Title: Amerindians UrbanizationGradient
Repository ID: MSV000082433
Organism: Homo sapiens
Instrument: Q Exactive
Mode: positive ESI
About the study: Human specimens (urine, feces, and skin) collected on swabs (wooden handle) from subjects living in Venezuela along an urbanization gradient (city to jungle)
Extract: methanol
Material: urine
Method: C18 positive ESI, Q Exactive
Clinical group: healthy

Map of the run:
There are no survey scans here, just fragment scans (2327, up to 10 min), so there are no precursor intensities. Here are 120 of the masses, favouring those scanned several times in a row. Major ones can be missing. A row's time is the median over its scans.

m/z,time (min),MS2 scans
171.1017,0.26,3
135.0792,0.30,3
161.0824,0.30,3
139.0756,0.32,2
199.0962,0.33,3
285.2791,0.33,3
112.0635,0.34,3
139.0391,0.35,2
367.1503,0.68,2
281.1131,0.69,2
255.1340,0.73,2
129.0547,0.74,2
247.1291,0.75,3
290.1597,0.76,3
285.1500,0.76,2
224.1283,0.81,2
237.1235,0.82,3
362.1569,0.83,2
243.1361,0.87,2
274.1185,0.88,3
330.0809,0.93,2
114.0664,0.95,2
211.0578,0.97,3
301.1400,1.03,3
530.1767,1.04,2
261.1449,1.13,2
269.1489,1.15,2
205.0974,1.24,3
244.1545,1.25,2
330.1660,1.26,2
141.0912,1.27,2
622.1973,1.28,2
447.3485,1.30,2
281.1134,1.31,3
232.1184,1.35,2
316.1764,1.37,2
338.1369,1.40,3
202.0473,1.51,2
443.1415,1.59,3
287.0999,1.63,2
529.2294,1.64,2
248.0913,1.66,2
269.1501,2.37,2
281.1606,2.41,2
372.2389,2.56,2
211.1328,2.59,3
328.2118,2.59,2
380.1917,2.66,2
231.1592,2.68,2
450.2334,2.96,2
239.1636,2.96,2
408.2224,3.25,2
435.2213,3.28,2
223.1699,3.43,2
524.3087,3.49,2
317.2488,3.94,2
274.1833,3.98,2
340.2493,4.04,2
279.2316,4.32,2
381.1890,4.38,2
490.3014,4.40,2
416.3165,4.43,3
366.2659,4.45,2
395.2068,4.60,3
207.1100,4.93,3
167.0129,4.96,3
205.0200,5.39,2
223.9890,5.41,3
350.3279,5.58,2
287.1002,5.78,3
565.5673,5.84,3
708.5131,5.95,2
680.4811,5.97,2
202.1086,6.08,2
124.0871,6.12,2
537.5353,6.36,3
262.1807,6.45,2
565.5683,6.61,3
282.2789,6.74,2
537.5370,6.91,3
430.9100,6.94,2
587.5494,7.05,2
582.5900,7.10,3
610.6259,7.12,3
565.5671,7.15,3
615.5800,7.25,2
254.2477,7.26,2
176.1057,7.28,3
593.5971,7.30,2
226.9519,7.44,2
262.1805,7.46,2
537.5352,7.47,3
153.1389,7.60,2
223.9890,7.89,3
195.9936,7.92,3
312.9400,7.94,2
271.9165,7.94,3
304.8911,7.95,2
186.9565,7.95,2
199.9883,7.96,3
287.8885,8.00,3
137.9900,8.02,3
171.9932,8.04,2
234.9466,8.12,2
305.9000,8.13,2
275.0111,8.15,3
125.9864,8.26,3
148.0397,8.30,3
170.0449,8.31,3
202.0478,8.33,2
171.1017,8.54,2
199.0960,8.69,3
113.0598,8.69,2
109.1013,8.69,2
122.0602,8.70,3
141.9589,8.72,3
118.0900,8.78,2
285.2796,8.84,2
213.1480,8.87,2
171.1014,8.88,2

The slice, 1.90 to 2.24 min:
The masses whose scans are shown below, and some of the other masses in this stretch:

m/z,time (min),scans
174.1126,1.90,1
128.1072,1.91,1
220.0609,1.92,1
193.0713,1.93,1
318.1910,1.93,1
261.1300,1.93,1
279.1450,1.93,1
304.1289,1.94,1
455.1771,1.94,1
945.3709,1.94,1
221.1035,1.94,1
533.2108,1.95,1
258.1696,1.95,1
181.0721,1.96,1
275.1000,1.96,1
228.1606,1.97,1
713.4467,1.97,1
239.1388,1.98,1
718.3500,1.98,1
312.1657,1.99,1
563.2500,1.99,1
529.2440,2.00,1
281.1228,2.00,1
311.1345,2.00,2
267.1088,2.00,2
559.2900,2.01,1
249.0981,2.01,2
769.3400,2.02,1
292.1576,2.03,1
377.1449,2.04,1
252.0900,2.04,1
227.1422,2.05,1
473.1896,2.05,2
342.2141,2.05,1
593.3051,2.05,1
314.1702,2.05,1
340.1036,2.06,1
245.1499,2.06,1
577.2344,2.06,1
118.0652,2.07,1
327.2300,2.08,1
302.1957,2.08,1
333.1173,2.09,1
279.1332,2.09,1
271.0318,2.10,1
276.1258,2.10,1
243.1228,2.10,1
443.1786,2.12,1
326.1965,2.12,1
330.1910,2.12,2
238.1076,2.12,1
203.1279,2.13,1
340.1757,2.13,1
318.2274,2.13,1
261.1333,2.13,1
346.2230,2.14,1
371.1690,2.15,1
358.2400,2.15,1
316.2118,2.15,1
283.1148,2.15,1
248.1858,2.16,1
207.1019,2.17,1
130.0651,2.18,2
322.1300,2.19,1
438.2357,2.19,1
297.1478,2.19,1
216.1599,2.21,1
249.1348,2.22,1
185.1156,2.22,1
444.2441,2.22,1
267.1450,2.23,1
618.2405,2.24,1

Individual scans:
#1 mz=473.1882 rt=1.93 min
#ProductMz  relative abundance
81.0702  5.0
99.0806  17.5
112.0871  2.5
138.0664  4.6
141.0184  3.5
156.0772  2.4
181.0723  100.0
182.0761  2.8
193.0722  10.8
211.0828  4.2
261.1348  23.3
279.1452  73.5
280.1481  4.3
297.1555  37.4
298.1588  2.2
Fragment formulas: 193.0722 C8H9N4O2+, 181.0723 C7H9N4O2+, 99.0806 C6H11O+. Likely formula C19H28N4O10 ([M+H]+, ion C19H29N4O10+). Estimated probability 0.98. Class: Organooxygen compounds.
Candidates for C19H28N4O10 [M+H]+, with the chance of each: CC(OC1OC(C(=O)O)C(O)C(O)C1O)C(O)CCCn1c(=O)c2c(ncn2C)n(C)c1=O (in silico): 0.08 | Cn1cnc2c1c(=O)n(CCCCC(O)COC1OC(C(=O)O)C(O)C(O)C1O)c(=O)n2C (in silico): 0.03 | not listed: 0.89

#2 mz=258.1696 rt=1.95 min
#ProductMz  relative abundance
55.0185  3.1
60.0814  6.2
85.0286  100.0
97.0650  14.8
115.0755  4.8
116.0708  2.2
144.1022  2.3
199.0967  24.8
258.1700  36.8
Peaks explained: 199.0967 C10H15O4+, 115.0755 C6H11O2+, 97.0650 C6H9O+, 85.0286 C4H5O2+, 60.0814 C3H10N+. acylcarnitine; CAR 6:1; C13H23NO4; [M+H]+.

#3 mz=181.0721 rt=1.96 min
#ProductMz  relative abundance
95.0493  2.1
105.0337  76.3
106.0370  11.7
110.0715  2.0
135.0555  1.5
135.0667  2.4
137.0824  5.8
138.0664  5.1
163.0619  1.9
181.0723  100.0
The ion is C7H9N4O2+. May be an in-source fragment.

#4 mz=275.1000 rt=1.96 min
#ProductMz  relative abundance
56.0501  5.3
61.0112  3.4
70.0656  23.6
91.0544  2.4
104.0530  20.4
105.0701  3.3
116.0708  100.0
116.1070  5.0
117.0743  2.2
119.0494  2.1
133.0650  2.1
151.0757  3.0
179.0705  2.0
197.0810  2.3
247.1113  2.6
By mass alone: 116.0708 C5H10NO2+, 70.0656 C4H8N+, 56.0501 C3H6N+.

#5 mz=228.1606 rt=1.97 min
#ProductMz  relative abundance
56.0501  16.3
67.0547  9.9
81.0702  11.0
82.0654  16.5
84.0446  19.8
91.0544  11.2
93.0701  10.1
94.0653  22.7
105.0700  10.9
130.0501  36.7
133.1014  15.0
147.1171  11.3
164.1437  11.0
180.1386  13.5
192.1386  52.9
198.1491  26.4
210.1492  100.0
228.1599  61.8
Fragment formulas: 210.1492 C12H20NO2+, 198.1491 C11H20NO2+, 192.1386 C12H18NO+, 130.0501 C5H8NO3+, 94.0653 C6H8N+, 84.0446 C4H6NO+. The ion is C12H22NO3+. Estimated probability 1.00.

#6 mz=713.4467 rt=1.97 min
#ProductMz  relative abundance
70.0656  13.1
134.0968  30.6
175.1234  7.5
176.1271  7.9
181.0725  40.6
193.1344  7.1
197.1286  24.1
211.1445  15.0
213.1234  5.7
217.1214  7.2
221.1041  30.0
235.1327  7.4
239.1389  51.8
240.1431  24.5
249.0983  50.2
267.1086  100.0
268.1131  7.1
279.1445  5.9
By mass alone: 134.0968 C9H12N+, 70.0656 C4H8N+.

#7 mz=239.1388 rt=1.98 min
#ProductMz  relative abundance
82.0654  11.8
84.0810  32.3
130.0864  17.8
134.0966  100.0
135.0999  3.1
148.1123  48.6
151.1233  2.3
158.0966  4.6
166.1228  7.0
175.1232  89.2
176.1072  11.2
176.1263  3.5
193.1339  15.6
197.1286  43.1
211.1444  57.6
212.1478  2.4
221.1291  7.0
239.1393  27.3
Peaks explained: 211.1444 C11H19N2O2+, 175.1232 C11H15N2+, 134.0966 C9H12N+. Best ion formula, uncertain: C12H19N2O3+. Estimated probability 0.82. Class: Carboxylic acids and derivatives.

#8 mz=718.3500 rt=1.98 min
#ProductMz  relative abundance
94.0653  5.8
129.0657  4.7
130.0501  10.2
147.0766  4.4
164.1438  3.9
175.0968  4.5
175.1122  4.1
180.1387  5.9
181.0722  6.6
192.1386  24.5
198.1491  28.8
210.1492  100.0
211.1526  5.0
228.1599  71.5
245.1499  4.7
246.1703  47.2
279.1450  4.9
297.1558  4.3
By mass alone: 130.0501 C5H8NO3+, 94.0653 C6H8N+.

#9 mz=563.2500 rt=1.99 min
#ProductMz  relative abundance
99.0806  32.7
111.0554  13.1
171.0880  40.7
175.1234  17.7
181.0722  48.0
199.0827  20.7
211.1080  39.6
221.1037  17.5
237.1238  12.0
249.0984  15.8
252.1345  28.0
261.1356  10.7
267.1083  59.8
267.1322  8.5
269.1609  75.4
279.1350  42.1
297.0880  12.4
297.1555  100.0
By mass alone: 111.0554 C5H7N2O+.

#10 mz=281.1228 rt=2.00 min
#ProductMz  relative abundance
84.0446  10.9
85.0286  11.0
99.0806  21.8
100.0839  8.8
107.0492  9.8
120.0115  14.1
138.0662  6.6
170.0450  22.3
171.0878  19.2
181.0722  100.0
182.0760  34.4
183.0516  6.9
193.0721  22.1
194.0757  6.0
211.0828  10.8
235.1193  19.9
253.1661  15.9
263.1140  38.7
By mass alone: 138.0662 C6H8N3O+, 85.0286 C4H5O2+, 84.0446 C4H6NO+.

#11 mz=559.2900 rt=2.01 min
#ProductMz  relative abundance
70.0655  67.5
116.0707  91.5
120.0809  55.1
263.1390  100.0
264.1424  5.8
By mass alone: 120.0809 C8H10N+, 116.0707 C5H10NO2+, 70.0655 C4H8N+.

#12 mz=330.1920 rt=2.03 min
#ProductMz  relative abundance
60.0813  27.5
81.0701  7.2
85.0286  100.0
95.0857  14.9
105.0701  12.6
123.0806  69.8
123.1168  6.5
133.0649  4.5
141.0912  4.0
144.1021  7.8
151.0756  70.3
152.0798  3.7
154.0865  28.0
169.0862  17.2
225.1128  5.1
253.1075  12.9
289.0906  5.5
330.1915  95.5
Fragment formulas: 169.0862 C9H13O3+, 154.0865 C8H12NO2+, 151.0756 C9H11O2+, 123.0806 C8H11O+, 85.0286 C4H5O2+, 60.0813 C3H10N+. CAR 9:2;O2, C16H27NO6, [M+H]+; acylcarnitine by its class-specific fragments.

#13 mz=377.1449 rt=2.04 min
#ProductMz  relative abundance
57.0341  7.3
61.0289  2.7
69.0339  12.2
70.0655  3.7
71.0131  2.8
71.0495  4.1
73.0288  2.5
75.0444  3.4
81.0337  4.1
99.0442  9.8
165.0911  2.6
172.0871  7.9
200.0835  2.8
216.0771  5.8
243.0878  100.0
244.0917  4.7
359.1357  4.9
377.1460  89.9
Assigned product ions: 172.0871 C10H10N3+, 99.0442 C5H7O2+, 69.0339 C4H5O+. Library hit: Riboflavin; C17H20N4O6; [M+H]+; Cc1cc2nc3c(O)nc(=O)nc-3n(CC(O)C(O)C(O)CO)c2cc1C. Compound class: Pteridines and derivatives.

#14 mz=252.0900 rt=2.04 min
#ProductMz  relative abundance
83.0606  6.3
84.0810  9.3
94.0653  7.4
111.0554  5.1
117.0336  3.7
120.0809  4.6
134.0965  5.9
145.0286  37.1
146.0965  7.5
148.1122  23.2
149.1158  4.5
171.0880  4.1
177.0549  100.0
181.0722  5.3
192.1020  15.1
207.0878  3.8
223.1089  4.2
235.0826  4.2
By mass alone: 148.1122 C10H14N+, 146.0965 C10H12N+, 94.0653 C6H8N+, 84.0810 C5H10N+, 83.0606 C4H7N2+.

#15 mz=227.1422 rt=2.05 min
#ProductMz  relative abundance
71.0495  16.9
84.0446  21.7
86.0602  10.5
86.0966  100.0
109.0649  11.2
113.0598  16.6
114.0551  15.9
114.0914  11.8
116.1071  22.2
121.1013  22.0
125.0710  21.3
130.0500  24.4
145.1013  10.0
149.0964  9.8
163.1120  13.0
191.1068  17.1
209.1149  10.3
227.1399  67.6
Assigned product ions: 130.0500 C5H8NO3+, 86.0966 C5H12N+. Best ion formula, uncertain: C11H19N2O3+. Estimated probability 0.84. Class: Carboxylic acids and derivatives.

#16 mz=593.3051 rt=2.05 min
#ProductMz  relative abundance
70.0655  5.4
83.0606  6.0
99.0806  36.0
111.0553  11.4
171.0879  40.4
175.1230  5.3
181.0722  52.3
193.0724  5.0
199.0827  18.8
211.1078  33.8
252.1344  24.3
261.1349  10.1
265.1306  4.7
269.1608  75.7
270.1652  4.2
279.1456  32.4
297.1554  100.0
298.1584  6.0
Best ion formula, uncertain: C26H41N8O8+. Another ion of the same compound would help confirm this. Estimated probability 0.80.

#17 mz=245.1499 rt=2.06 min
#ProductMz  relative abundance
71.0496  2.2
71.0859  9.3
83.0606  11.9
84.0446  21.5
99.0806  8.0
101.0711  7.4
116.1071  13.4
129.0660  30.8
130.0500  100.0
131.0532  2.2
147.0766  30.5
Assigned product ions: 147.0766 C5H11N2O3+, 130.0500 C5H8NO3+, 129.0660 C5H9N2O2+. Level 2: C11H20N2O4 | [M+H]+ | CCCCCC(=O)NC(CCC(N)=O)C(=O)O

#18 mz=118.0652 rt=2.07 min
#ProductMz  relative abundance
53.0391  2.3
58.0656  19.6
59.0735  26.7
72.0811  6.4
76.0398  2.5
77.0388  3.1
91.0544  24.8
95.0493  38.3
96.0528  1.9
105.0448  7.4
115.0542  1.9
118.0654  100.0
Fragments: 91.0544 C7H7+, 77.0388 C6H5+, 53.0391 C4H5+. The ion is C8H8N+.

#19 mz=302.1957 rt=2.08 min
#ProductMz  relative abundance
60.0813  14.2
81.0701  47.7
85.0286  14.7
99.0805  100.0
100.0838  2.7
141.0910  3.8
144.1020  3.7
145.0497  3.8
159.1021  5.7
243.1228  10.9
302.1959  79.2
Peaks explained: 99.0805 C6H11O+, 85.0286 C4H5O2+, 81.0701 C6H9+. Likely formula C15H27NO5 ([M+H]+, ion C15H28NO5+). Estimated probability 0.94.
Candidates for C15H27NO5 [M+H]+, with the chance of each: CC1CCCC(CC(=O)OC(CC(=O)[O-])C[N+](C)(C)C)O1 (in silico): 0.12 | CCC1CCC(CC(=O)OC(CC(=O)[O-])C[N+](C)(C)C)O1 (in silico): 0.03 | not listed: 0.85

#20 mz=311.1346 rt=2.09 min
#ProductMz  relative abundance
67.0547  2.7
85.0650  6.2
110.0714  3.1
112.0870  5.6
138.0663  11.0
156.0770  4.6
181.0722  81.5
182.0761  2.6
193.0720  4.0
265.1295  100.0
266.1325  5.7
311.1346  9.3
Peaks explained: 265.1295 C12H17N4O3+, 181.0722 C7H9N4O2+, 138.0663 C6H8N3O+, 85.0650 C5H9O+. Likely formula C13H18N4O5 ([M+H]+, ion C13H19N4O5+). Estimated probability 0.99. Class: Imidazopyrimidines.
Candidates for C13H18N4O5 [M+H]+, with the chance of each: Cn1cnc2c1c(=O)n(CCCCC(O)C(=O)O)c(=O)n2C (in silico): 0.21 | not listed: 0.79

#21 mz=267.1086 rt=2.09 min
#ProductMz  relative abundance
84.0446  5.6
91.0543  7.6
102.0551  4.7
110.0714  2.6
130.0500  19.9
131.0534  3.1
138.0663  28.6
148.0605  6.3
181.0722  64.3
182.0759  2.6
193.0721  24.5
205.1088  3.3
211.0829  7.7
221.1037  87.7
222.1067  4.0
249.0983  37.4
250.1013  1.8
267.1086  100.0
Neutral losses: H2O (water) to 249.0983, CH2O2 (formic acid (or H2O + CO)) to 221.1037. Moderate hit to 1-(3-carboxypropyl)-3,7-dimethylxanthine, Cn1cnc2c1c(=O)n(CCCC(=O)O)c(=O)n2C; C11H14N4O4 as [M+H]+. The formula is firmer than the structure. (Organoheterocyclic compounds / Imidazopyrimidines)

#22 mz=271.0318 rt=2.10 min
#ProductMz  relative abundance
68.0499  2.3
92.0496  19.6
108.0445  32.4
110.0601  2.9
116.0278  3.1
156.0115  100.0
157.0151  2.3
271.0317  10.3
Fragment formulas: 156.0115 C6H6NO2S+, 116.0278 C3H6N3S+, 110.0601 C6H8NO+, 108.0445 C6H6NO+, 92.0496 C6H6N+. sulfamethizole, C9H10N4O2S2, [M+H]+, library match (level 2). SMILES Cc1nnc(NS(=O)(=O)c2ccc(N)cc2)s1. Compound class: Benzene and substituted derivatives.

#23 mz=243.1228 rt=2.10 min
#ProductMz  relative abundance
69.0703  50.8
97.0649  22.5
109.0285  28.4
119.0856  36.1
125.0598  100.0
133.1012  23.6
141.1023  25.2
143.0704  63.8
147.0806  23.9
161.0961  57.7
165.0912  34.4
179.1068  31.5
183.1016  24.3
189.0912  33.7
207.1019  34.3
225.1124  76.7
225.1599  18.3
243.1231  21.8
Assigned ions: 225.1124 C12H17O4+, 161.0961 C11H13O+, 143.0704 C7H11O3+, 125.0598 C7H9O2+. The ion is C12H19O5+. Estimated probability 1.00.

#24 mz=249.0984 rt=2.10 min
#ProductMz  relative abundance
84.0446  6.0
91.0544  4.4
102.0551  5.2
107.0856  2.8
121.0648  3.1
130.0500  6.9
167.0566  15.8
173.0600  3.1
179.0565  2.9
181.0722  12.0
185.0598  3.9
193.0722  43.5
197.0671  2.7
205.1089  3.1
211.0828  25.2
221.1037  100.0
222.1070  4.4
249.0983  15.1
Peaks explained: 221.1037 C10H13N4O2+, 211.0828 C8H11N4O3+, 193.0722 C8H9N4O2+. [M+H-H2O]+ of C11H14N4O4, probably 1-(3-carboxypropyl)-3,7-dimethylxanthine, Cn1cnc2c1c(=O)n(CCCC(=O)O)c(=O)n2C. Estimated probability 0.71.
Candidates for C11H14N4O4 [M+H-H2O]+, with the chance of each: 1-(3-carboxypropyl)-3,7-dimethylxanthine, Cn1cnc2c1c(=O)n(CCCC(=O)O)c(=O)n2C: 0.71 | not listed: 0.29

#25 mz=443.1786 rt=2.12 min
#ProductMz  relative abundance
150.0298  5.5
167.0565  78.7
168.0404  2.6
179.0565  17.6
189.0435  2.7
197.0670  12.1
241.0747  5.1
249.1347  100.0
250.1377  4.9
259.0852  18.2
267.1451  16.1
Tentative formulas, best first: C19H31N4O4S2+, score 0.14. Precursor loses C6H8O6 to 267.1451. By mass alone: 150.0298 C6H4N3O2+.

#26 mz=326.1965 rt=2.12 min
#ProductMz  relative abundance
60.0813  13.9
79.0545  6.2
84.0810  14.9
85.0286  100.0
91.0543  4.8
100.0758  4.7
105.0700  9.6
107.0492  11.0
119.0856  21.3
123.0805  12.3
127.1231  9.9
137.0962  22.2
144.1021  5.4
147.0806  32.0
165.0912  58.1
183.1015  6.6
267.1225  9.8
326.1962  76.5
Peaks explained: 165.0912 C10H13O2+, 147.0806 C10H11O+, 85.0286 C4H5O2+. Level 3: CAR 10:3;O | C17H27NO5 | [M+H]+.

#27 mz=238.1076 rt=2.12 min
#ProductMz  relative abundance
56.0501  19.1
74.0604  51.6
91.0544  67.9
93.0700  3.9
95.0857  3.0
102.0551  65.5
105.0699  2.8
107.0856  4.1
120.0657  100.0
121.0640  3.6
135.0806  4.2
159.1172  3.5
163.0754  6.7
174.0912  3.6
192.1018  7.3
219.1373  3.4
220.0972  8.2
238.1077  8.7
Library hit: CC(O)C(NC(=O)Cc1ccccc1)C(=O)O; C12H15NO4; [M+H]+.

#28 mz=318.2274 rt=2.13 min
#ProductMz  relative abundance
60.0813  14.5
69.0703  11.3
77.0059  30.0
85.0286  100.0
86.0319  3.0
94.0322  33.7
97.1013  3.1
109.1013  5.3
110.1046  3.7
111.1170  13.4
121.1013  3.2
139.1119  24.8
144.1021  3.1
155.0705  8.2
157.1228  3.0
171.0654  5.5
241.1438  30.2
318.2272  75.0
Assigned product ions: 241.1438 C13H21O4+, 139.1119 C9H15O+, 111.1170 C8H15+, 85.0286 C4H5O2+, 69.0703 C5H9+, 60.0813 C3H10N+. CAR 9:0;O, C16H31NO5, [M+H]+; acylcarnitine by its class-specific fragments.

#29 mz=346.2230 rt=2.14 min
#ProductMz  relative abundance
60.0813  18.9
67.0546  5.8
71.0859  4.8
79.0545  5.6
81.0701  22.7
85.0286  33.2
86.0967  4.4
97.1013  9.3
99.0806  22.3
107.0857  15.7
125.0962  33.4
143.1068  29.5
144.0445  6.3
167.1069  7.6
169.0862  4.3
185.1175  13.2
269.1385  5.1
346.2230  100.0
Fragment formulas: 125.0962 C8H13O+, 85.0286 C4H5O2+. Lipid: CAR 10:1;O2 (C17H31NO6, [M+H]+).

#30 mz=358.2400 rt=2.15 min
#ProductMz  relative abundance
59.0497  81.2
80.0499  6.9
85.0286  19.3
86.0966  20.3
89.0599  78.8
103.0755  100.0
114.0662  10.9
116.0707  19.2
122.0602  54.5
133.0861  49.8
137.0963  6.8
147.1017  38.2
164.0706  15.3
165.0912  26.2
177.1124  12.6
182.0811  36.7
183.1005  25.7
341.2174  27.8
By mass alone: 116.0707 C5H10NO2+, 89.0599 C4H9O2+, 86.0966 C5H12N+, 85.0286 C4H5O2+, 59.0497 C3H7O+.

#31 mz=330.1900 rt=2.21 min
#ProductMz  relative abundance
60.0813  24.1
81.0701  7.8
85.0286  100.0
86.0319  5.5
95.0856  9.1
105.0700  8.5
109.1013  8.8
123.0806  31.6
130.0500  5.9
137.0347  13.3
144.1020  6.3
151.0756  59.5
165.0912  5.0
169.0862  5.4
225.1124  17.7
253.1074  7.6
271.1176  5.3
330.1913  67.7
Assigned product ions: 225.1124 C12H17O4+, 151.0756 C9H11O2+, 123.0806 C8H11O+, 95.0856 C7H11+, 85.0286 C4H5O2+, 60.0813 C3H10N+. Fragments are those of a acylcarnitine. Mass fits CAR 9:2;O2, C16H27NO6, as [M+H]+. Only the carbons, unsaturation and extra oxygens of the chain are known.

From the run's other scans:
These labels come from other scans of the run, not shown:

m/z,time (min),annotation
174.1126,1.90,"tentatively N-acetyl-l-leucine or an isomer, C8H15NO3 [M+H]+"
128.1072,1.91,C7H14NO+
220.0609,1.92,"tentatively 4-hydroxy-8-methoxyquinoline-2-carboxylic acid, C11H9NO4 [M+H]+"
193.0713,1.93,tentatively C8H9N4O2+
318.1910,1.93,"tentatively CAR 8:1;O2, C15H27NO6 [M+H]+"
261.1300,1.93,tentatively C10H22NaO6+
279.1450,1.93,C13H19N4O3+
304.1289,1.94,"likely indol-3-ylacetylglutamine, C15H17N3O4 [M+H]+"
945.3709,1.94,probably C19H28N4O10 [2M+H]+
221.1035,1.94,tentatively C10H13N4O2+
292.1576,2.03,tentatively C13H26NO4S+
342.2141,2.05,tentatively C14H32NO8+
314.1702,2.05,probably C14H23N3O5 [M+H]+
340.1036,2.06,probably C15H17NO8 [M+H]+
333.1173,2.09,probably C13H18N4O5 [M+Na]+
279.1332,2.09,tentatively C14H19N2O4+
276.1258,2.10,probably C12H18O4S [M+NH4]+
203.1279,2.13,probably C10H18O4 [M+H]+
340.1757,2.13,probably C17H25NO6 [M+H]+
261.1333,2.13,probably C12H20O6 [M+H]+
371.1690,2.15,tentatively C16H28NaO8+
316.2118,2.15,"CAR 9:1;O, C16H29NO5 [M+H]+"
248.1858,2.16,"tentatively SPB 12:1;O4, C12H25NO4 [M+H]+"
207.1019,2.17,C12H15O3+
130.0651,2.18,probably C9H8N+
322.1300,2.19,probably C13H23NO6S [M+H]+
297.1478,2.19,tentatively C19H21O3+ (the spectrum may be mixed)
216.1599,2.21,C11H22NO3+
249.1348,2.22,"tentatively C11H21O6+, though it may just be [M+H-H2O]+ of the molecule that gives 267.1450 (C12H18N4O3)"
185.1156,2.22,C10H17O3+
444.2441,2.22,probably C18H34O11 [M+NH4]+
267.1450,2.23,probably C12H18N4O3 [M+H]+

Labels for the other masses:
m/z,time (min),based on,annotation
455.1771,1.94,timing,probably [M+H-H2O]+ of the molecule that gives 945.3709 (C19H28N4O10)
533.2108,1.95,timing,"probably [2M+H]+ of the molecule that gives 249.0981 (likely 1-(3-carboxypropyl)-3,7-dimethylxanthine)"
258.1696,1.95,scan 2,"CAR 6:1, C13H23NO4 [M+H]+"
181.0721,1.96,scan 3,probably C7H9N4O2+
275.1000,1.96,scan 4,unassigned
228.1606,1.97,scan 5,C12H22NO3+
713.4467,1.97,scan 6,unassigned
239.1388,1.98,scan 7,tentatively C12H19N2O3+
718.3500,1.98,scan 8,unassigned
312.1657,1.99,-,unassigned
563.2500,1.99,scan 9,unassigned
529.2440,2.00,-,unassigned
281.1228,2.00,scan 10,unassigned
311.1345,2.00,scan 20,probably C13H18N4O5 [M+H]+
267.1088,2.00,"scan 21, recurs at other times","tentatively 1-(3-carboxypropyl)-3,7-dimethylxanthine or an isomer, C11H14N4O4 [M+H]+ (perhaps background, or a peak's tail)"
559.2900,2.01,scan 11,unassigned
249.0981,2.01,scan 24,"likely 1-(3-carboxypropyl)-3,7-dimethylxanthine, C11H14N4O4 [M+H-H2O]+"
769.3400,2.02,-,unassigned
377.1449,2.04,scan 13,"putatively Riboflavin, C17H20N4O6 [M+H]+"
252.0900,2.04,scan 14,unassigned
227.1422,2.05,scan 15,tentatively C11H19N2O3+
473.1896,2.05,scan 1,probably C19H28N4O10 [M+H]+
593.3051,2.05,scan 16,tentatively C26H41N8O8+
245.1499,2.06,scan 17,"putatively CCCCCC(=O)NC(CCC(N)=O)C(=O)O, C11H20N2O4 [M+H]+"
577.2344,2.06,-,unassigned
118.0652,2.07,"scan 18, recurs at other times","probably C8H8N+ (perhaps background, or a peak's tail)"
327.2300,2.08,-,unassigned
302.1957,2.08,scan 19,probably C15H27NO5 [M+H]+
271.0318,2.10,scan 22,"putatively sulfamethizole, C9H10N4O2S2 [M+H]+, often an added standard"
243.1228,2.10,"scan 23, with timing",probably [M+H-H2O]+ of the molecule that gives 261.1333 (C12H20O6)
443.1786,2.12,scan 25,unassigned
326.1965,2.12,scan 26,"CAR 10:3;O, C17H27NO5 [M+H]+"
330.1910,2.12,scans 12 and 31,"CAR 9:2;O2, C16H27NO6 [M+H]+"
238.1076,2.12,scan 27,"putatively CC(O)C(NC(=O)Cc1ccccc1)C(=O)O, C12H15NO4 [M+H]+"
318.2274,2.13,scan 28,"CAR 9:0;O, C16H31NO5 [M+H]+"
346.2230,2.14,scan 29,"CAR 10:1;O2, C17H31NO6 [M+H]+"
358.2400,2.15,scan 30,unassigned
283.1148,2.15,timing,probably [M+Na]+ of the molecule that gives 261.1333 (C12H20O6)
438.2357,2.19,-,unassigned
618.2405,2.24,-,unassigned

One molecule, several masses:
- At 1.94 min, 2 masses probably come from one molecule, C19H28N4O10: 945.3709 [2M+H]+ and 455.1771 [M+H-H2O]+.
- At 2.01 min, 2 masses probably come from one molecule, likely 1-(3-carboxypropyl)-3,7-dimethylxanthine (C11H14N4O4): 249.0981 [M+H-H2O]+ and 533.2108 [2M+H]+.
- At 2.13 min, 3 masses probably come from one molecule, C12H20O6: 261.1333 [M+H]+, 283.1148 [M+Na]+ and 243.1228 [M+H-H2O]+.